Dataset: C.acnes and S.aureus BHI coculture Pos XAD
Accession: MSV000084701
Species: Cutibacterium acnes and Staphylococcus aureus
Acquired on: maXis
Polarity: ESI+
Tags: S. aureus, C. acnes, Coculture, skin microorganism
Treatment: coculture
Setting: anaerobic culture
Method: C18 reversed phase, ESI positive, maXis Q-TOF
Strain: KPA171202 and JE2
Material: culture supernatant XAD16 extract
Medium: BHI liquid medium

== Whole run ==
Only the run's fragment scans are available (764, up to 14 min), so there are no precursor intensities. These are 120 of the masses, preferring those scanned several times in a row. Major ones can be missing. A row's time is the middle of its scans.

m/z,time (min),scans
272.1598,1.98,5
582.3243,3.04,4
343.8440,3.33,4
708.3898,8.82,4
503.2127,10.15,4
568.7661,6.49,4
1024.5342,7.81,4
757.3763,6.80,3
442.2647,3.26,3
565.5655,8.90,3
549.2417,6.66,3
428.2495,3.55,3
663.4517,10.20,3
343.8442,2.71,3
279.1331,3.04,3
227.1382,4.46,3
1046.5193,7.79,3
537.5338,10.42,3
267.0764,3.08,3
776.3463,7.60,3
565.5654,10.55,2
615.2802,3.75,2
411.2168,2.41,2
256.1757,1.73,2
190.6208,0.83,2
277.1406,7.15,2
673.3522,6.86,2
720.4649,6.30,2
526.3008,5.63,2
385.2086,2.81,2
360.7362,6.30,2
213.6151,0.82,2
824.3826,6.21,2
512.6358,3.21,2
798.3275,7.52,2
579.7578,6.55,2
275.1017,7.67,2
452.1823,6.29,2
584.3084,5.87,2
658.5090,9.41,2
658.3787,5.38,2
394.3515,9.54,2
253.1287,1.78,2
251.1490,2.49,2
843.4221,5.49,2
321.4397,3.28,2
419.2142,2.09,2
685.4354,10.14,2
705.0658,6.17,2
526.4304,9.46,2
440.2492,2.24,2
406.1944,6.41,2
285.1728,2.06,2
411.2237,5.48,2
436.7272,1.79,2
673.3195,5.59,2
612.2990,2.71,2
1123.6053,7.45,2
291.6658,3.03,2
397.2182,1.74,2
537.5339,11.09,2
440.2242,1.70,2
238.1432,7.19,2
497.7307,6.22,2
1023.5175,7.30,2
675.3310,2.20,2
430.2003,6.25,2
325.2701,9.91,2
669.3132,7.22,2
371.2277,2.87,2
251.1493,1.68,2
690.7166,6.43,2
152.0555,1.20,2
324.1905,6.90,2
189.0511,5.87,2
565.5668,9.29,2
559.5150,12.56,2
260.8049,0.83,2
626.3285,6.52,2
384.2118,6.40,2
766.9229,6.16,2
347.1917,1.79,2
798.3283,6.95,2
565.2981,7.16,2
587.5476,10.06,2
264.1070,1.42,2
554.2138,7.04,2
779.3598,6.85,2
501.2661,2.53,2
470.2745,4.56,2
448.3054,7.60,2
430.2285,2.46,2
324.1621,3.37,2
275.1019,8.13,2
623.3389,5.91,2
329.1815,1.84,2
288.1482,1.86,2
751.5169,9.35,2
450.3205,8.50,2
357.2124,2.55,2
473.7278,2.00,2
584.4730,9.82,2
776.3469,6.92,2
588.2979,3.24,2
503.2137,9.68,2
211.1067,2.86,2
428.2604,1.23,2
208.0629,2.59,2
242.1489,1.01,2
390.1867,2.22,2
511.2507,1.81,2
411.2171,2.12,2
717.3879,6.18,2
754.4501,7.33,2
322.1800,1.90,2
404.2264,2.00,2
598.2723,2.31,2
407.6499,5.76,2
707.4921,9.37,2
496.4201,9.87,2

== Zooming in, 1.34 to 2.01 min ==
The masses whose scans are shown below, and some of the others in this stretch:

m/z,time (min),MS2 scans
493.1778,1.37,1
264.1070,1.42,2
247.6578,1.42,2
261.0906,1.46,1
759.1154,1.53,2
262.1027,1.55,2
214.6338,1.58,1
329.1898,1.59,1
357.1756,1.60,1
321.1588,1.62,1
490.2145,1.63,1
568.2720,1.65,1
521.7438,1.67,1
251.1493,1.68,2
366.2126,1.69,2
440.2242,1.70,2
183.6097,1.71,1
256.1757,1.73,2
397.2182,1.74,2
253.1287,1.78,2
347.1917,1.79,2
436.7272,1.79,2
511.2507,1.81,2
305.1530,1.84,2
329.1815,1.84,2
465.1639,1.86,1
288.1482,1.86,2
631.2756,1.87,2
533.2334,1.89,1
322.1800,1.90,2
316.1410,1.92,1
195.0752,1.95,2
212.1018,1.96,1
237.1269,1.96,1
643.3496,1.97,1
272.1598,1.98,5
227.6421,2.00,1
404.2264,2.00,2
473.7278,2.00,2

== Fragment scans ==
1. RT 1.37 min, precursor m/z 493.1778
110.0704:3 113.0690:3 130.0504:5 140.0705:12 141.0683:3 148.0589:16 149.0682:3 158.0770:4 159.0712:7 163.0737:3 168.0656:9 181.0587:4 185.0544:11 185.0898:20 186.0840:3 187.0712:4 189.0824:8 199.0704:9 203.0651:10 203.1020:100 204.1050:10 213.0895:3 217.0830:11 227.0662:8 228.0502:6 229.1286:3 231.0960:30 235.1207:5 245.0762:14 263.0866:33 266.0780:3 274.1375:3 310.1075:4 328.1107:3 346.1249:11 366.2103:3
Ion C18H29N4O12+, likely [M+H]+ of C18H28N4O12; structure open.
Annotated peaks:
- 148.0589 C5H10NO4+
- 181.0587 C8H9N2O3+
- 185.0544 C7H9N2O4+
- 185.0898 C8H13N2O3+
- 199.0704 C8H11N2O4+
- 203.0651 C7H11N2O5+
- 203.1020 C8H15N2O4+
- 217.0830 C13H13O3+
- 231.0960 C9H15N2O5+
- 235.1207 C16H15N2+
- 245.0762 C9H13N2O6+
- 263.0866 C9H15N2O7+
Structure candidates for C18H28N4O12 [M+H]+, most likely first:
- CC(O)C(N)C(=O)NC(CCC(=O)O)C(=O)NC(CC(=O)O)C(=O)NC(CCC(=O)O)C(=O)O (in silico), p=12%
- something else, p=88%

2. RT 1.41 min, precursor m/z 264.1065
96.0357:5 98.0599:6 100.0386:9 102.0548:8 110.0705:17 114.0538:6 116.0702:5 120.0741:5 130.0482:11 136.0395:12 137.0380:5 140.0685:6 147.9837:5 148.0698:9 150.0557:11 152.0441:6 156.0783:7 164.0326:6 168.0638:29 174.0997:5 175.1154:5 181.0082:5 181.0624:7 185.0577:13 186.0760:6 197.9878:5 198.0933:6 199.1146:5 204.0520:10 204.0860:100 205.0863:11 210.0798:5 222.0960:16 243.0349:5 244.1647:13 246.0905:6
Ion C10H18NO7+, likely [M+H]+ of C10H17NO7; structure open.
Annotated peaks:
- 98.0599 C5H8NO+
- 100.0386 C4H6NO2+
- 102.0548 C4H8NO2+
- 114.0538 C5H8NO2+
- 116.0702 C5H10NO2+
- 130.0482 C5H8NO3+
- 140.0685 C7H10NO2+
- 164.0326 C8H6NO3+
- 168.0638 C8H10NO3+
- 204.0860 C8H14NO5+ loss of C2H4O2
- 222.0960 C8H16NO6+ loss of C2H2O

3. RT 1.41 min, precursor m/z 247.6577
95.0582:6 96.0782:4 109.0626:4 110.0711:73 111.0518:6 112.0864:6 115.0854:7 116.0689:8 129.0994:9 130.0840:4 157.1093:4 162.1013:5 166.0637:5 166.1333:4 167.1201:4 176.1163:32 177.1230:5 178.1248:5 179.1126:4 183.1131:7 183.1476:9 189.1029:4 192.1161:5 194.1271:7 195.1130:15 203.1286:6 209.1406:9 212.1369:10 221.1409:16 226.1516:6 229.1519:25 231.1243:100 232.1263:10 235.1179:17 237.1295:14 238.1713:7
Unassigned.

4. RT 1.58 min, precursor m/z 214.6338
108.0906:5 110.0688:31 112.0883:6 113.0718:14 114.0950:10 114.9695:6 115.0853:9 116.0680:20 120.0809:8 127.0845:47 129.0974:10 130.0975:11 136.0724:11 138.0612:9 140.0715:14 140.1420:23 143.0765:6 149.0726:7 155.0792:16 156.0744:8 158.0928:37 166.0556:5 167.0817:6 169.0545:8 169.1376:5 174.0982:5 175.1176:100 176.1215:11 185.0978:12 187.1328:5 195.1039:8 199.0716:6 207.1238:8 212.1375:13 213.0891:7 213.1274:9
No confident match or formula.

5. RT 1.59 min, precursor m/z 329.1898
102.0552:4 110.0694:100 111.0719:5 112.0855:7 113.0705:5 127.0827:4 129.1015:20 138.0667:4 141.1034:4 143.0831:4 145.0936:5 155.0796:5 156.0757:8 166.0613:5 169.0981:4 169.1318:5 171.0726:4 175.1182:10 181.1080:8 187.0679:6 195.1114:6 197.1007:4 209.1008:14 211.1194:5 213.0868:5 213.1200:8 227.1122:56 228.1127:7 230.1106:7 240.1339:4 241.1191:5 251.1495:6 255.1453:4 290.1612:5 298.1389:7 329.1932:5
Fragments with one fitting formula: 129.1015 C6H13N2O+, 112.0855 C5H10N3+.

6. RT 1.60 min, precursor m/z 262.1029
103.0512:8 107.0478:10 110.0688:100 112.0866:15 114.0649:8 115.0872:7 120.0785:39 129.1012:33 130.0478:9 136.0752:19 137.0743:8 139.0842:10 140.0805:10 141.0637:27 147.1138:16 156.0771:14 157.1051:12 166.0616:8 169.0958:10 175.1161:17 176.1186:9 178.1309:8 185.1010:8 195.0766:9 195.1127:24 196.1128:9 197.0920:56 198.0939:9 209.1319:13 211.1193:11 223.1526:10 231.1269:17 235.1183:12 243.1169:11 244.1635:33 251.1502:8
Tentative composition C9H16N3O6+. A better scan would help confirm this.

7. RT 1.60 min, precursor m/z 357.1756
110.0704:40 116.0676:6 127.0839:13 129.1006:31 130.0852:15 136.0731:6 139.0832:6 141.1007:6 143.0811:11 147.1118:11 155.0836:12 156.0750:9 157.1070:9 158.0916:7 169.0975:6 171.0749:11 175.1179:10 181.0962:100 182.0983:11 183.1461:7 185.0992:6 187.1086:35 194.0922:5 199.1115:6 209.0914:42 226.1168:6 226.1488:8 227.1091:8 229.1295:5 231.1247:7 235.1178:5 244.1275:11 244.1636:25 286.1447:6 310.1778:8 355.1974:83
Fragments with one fitting formula: 156.0750 C6H10N3O2+, 155.0836 C12H11+.

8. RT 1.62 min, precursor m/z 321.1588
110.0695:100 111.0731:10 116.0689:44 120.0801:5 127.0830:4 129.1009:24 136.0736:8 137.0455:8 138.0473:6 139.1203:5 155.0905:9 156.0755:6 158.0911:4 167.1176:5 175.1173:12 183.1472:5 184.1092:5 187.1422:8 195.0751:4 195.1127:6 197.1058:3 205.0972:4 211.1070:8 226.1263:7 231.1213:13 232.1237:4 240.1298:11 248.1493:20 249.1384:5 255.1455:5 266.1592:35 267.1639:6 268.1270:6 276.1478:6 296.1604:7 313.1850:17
Fragments with one fitting formula: 155.0905 C6H11N4O+, 116.0689 C5H10NO2+, 110.0695 C5H8N3+. Often a marker: 110.0695 (histidine immonium); isomers are possible.

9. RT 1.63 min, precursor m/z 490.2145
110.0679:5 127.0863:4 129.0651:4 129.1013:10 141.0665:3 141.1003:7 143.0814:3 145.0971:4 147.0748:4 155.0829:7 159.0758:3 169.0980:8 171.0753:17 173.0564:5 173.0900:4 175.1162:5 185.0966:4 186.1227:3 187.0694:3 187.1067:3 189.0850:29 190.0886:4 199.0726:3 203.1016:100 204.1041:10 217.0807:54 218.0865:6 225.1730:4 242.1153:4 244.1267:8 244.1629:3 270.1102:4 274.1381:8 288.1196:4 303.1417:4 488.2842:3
Tentative composition C19H32N5O10+.
Annotated peaks:
- 129.0651 C5H9N2O2+
- 129.1013 C6H13N2O+
- 141.1003 C7H13N2O+
- 171.0753 C7H11N2O3+
- 173.0900 C7H13N2O3+
- 189.0850 C7H13N2O4+
- 203.1016 C8H15N2O4+
- 217.0807 C8H13N2O5+
- 242.1153 C15H16NO2+
- 244.1267 C10H18N3O4+
- 274.1381 C11H20N3O5+
- 288.1196 C16H18NO4+
- 303.1417 C14H23O7+

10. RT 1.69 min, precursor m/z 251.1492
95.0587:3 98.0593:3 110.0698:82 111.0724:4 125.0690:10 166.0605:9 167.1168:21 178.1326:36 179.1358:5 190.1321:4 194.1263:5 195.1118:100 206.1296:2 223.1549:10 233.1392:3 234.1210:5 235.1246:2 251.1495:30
Ion C12H19N4O2+, likely [M+H]+ of C12H18N4O2; structure open. Class: Carboxylic acids and derivatives.
Annotated peaks:
- 110.0698 C5H8N3+
- 125.0690 C6H9N2O+
- 166.0605 C7H8N3O2+ loss of C5H11N
- 167.1168 C9H15N2O+ loss of C3H4N2O
- 178.1326 C10H16N3+ loss of C2H3NO2
- 194.1263 C10H16N3O+ loss of C2H3NO
- 195.1118 C10H15N2O2+ loss of C2H4N2
- 234.1210 C12H16N3O2+ loss of NH3
- 251.1495 C12H19N4O2+ (precursor)
Structure candidates for C12H18N4O2 [M+H]+, most likely first:
- Cyclo(histidyl-leucyl), CC(C)CC1NC(=O)C(Cc2cnc[nH]2)NC1=O, p=37%
- something else, p=63%

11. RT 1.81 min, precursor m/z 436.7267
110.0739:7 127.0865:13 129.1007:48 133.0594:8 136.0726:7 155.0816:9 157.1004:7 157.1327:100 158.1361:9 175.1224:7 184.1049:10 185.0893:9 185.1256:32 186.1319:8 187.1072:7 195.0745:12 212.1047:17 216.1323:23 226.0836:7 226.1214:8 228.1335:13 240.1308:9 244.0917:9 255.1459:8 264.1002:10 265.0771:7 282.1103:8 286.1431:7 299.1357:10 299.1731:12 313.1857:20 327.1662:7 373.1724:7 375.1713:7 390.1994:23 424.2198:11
Fragments with one fitting formula: 157.1327 C8H17N2O+, 157.1004 C12H13+, 127.0865 C6H11N2O+.

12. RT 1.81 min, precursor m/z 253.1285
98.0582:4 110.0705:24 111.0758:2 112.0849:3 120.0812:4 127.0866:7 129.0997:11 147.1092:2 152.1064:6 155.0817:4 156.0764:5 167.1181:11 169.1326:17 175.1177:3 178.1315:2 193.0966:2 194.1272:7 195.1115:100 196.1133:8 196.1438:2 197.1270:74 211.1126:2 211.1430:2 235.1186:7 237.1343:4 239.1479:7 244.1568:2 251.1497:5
Tentatively Pro-His, O=C(O)C(Cc1cnc[nH]1)NC(=O)C1CCCN1 or a related isomer (C11H16N4O3, [M+H]+).
Annotated peaks:
- 110.0705 C5H8N3+
- 152.1064 C9H14NO+
- 169.1326 C9H17N2O+ loss of C2N2O2
- 194.1272 C10H16N3O+ loss of CHNO2
- 195.1115 C10H15N2O2+ loss of CH2N2O
- 197.1270 C10H17N2O2+ loss of CN2O
Structure candidates for C11H16N4O3 [M+H]+, most likely first:
- Pro-His, O=C(O)C(Cc1cnc[nH]1)NC(=O)C1CCCN1, p=39%
- Histidylproline, NC(Cc1c[nH]cn1)C(=O)N1CCCC1C(=O)O, p=6%
- something else, p=55%

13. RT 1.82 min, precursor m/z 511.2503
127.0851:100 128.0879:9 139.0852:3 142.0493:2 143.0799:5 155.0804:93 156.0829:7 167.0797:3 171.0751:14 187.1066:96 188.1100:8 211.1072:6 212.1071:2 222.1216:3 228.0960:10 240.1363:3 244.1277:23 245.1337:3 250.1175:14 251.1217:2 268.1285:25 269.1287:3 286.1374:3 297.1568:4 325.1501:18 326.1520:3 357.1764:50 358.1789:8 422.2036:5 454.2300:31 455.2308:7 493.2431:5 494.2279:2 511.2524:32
Tentatively CC(NC(=O)C1CCCN1C(=O)CNC(=O)C1CC(O)CN1C(=O)C1CCCN1C(=O)CN)C(=O)O or a related isomer (C22H34N6O8, [M+H]+).
Annotated peaks:
- 127.0851 C6H11N2O+
- 143.0799 C6H11N2O2+
- 155.0804 C7H11N2O2+
- 171.0751 C7H11N2O3+
- 187.1066 C8H15N2O3+
- 228.0960 C9H14N3O4+
- 244.1277 C10H18N3O4+
- 250.1175 C12H16N3O3+
- 325.1501 C19H21N2O3+
- 511.2524 C22H35N6O8+ (precursor)

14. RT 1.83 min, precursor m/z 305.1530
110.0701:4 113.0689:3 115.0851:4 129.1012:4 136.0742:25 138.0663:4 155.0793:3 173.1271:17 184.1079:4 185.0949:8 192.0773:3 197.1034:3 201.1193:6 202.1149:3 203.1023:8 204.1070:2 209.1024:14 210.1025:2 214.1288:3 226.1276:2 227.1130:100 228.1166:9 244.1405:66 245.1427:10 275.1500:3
Tentative formulas, best first: C13H25N2O4S+ 0.13.

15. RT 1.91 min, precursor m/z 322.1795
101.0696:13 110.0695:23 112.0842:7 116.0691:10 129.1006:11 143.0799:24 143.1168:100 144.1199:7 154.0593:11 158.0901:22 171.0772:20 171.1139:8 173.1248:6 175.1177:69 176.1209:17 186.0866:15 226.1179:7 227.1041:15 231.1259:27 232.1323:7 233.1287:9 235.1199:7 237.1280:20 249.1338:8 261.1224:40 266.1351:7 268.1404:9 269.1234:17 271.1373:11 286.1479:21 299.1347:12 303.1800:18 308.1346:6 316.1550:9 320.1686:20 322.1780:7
Fragments with one fitting formula: 143.0799 C6H11N2O2+, 116.0691 C5H10NO2+, 110.0695 C5H8N3+, 101.0696 C4H9N2O+. Often a marker: 110.0695 (histidine immonium); isomers are possible.

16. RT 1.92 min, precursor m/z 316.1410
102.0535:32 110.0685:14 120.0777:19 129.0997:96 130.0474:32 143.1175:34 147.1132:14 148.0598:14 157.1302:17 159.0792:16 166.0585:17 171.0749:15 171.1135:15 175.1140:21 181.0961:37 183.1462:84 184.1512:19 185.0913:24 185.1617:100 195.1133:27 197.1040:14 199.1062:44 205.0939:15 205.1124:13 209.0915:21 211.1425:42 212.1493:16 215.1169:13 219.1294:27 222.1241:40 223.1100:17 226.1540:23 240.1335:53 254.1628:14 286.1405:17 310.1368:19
Fragments with one fitting formula: 143.1175 C7H15N2O+, 102.0535 C4H8NO2+.

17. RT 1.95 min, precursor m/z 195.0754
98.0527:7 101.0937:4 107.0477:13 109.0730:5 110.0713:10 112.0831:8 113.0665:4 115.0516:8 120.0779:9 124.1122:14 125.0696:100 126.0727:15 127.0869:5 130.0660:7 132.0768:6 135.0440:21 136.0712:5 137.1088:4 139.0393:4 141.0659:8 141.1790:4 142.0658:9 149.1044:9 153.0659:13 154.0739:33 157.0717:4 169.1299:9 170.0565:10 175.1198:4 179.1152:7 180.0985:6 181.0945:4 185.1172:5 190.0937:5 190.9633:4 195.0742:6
Ion C9H11N2O3+, likely [M+H]+ of C9H10N2O3; structure open. A better scan would help confirm this.
Annotated peaks:
- 107.0477 C7H7O+ loss of C2H4N2O2
- 125.0696 C6H9N2O+ loss of C3H2O2
- 195.0742 C9H11N2O3+ (precursor)

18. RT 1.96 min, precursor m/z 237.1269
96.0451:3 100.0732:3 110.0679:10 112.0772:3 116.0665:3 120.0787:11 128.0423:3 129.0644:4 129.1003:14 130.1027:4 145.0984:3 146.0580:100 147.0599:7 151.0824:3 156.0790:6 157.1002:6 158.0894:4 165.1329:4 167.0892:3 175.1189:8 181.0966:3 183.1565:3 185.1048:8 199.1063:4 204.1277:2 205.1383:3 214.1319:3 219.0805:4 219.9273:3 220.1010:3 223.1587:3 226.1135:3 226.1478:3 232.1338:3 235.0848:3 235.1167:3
Fragments with one fitting formula: 157.1002 C12H13+.

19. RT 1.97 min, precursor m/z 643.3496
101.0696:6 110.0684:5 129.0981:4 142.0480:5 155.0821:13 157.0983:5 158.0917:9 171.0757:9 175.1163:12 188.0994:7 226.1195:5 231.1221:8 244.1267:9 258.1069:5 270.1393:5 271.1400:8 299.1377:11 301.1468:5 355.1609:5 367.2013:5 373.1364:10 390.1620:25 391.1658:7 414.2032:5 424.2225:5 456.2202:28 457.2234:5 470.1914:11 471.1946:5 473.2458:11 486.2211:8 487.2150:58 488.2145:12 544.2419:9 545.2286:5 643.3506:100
Tentative composition C26H47N10O9+.
Annotated peaks:
- 101.0696 C4H9N2O+
- 142.0480 C6H8NO3+
- 158.0917 C6H12N3O2+
- 171.0757 C7H11N2O3+
- 244.1267 C10H18N3O4+
- 367.2013 C11H27N8O6+
- 390.1620 C19H24N3O6+
- 470.1914 C16H26N10O7+•
- 488.2145 C17H30N9O8+
- 544.2419 C20H34N9O9+ loss of C6H13N
- 643.3506 C26H47N10O9+ (precursor)

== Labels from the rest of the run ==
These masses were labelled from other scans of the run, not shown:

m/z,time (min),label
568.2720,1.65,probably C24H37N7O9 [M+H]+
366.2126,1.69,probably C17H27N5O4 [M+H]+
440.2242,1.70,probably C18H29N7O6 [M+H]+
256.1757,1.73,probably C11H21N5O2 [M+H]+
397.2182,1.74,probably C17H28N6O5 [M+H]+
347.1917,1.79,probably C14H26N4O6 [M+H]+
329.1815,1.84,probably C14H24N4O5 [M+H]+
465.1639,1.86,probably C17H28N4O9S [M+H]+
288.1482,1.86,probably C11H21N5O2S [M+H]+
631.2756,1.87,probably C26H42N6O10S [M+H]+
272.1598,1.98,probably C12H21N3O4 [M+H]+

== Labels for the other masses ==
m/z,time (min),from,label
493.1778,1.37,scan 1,probably C18H28N4O12 [M+H]+
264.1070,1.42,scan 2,probably C10H17NO7 [M+H]+
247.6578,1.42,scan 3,no label
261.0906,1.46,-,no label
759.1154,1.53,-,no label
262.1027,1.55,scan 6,tentatively C9H16N3O6+
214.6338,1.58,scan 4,no label
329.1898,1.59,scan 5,no label
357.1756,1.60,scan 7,no label
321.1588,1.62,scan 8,no label
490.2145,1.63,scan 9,tentatively C19H32N5O10+
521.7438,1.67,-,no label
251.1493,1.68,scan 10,probably C12H18N4O2 [M+H]+
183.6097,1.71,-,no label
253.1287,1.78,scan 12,"tentatively Pro-His or an isomer, C11H16N4O3 [M+H]+"
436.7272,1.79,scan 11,no label
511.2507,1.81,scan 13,"tentatively CC(NC(=O)C1CCCN1C(=O)CNC(=O)C1CC(O)CN1C(=O)C1CCCN1C(=O)CN)C(=O)O or an isomer, C22H34N6O8 [M+H]+"
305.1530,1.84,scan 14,no label
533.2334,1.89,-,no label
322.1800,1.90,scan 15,no label
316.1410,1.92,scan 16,no label
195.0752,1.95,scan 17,probably C9H10N2O3 [M+H]+
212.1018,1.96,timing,probably [M+NH4]+ of the molecule that gives 195.0752 (C9H10N2O3)
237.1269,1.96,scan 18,no label
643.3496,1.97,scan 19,tentatively C26H47N10O9+
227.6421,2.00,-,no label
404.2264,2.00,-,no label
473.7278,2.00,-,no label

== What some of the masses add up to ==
- At 1.95 min, 2 masses probably come from one molecule, C9H10N2O3: 195.0752 [M+H]+ and 212.1018 [M+NH4]+.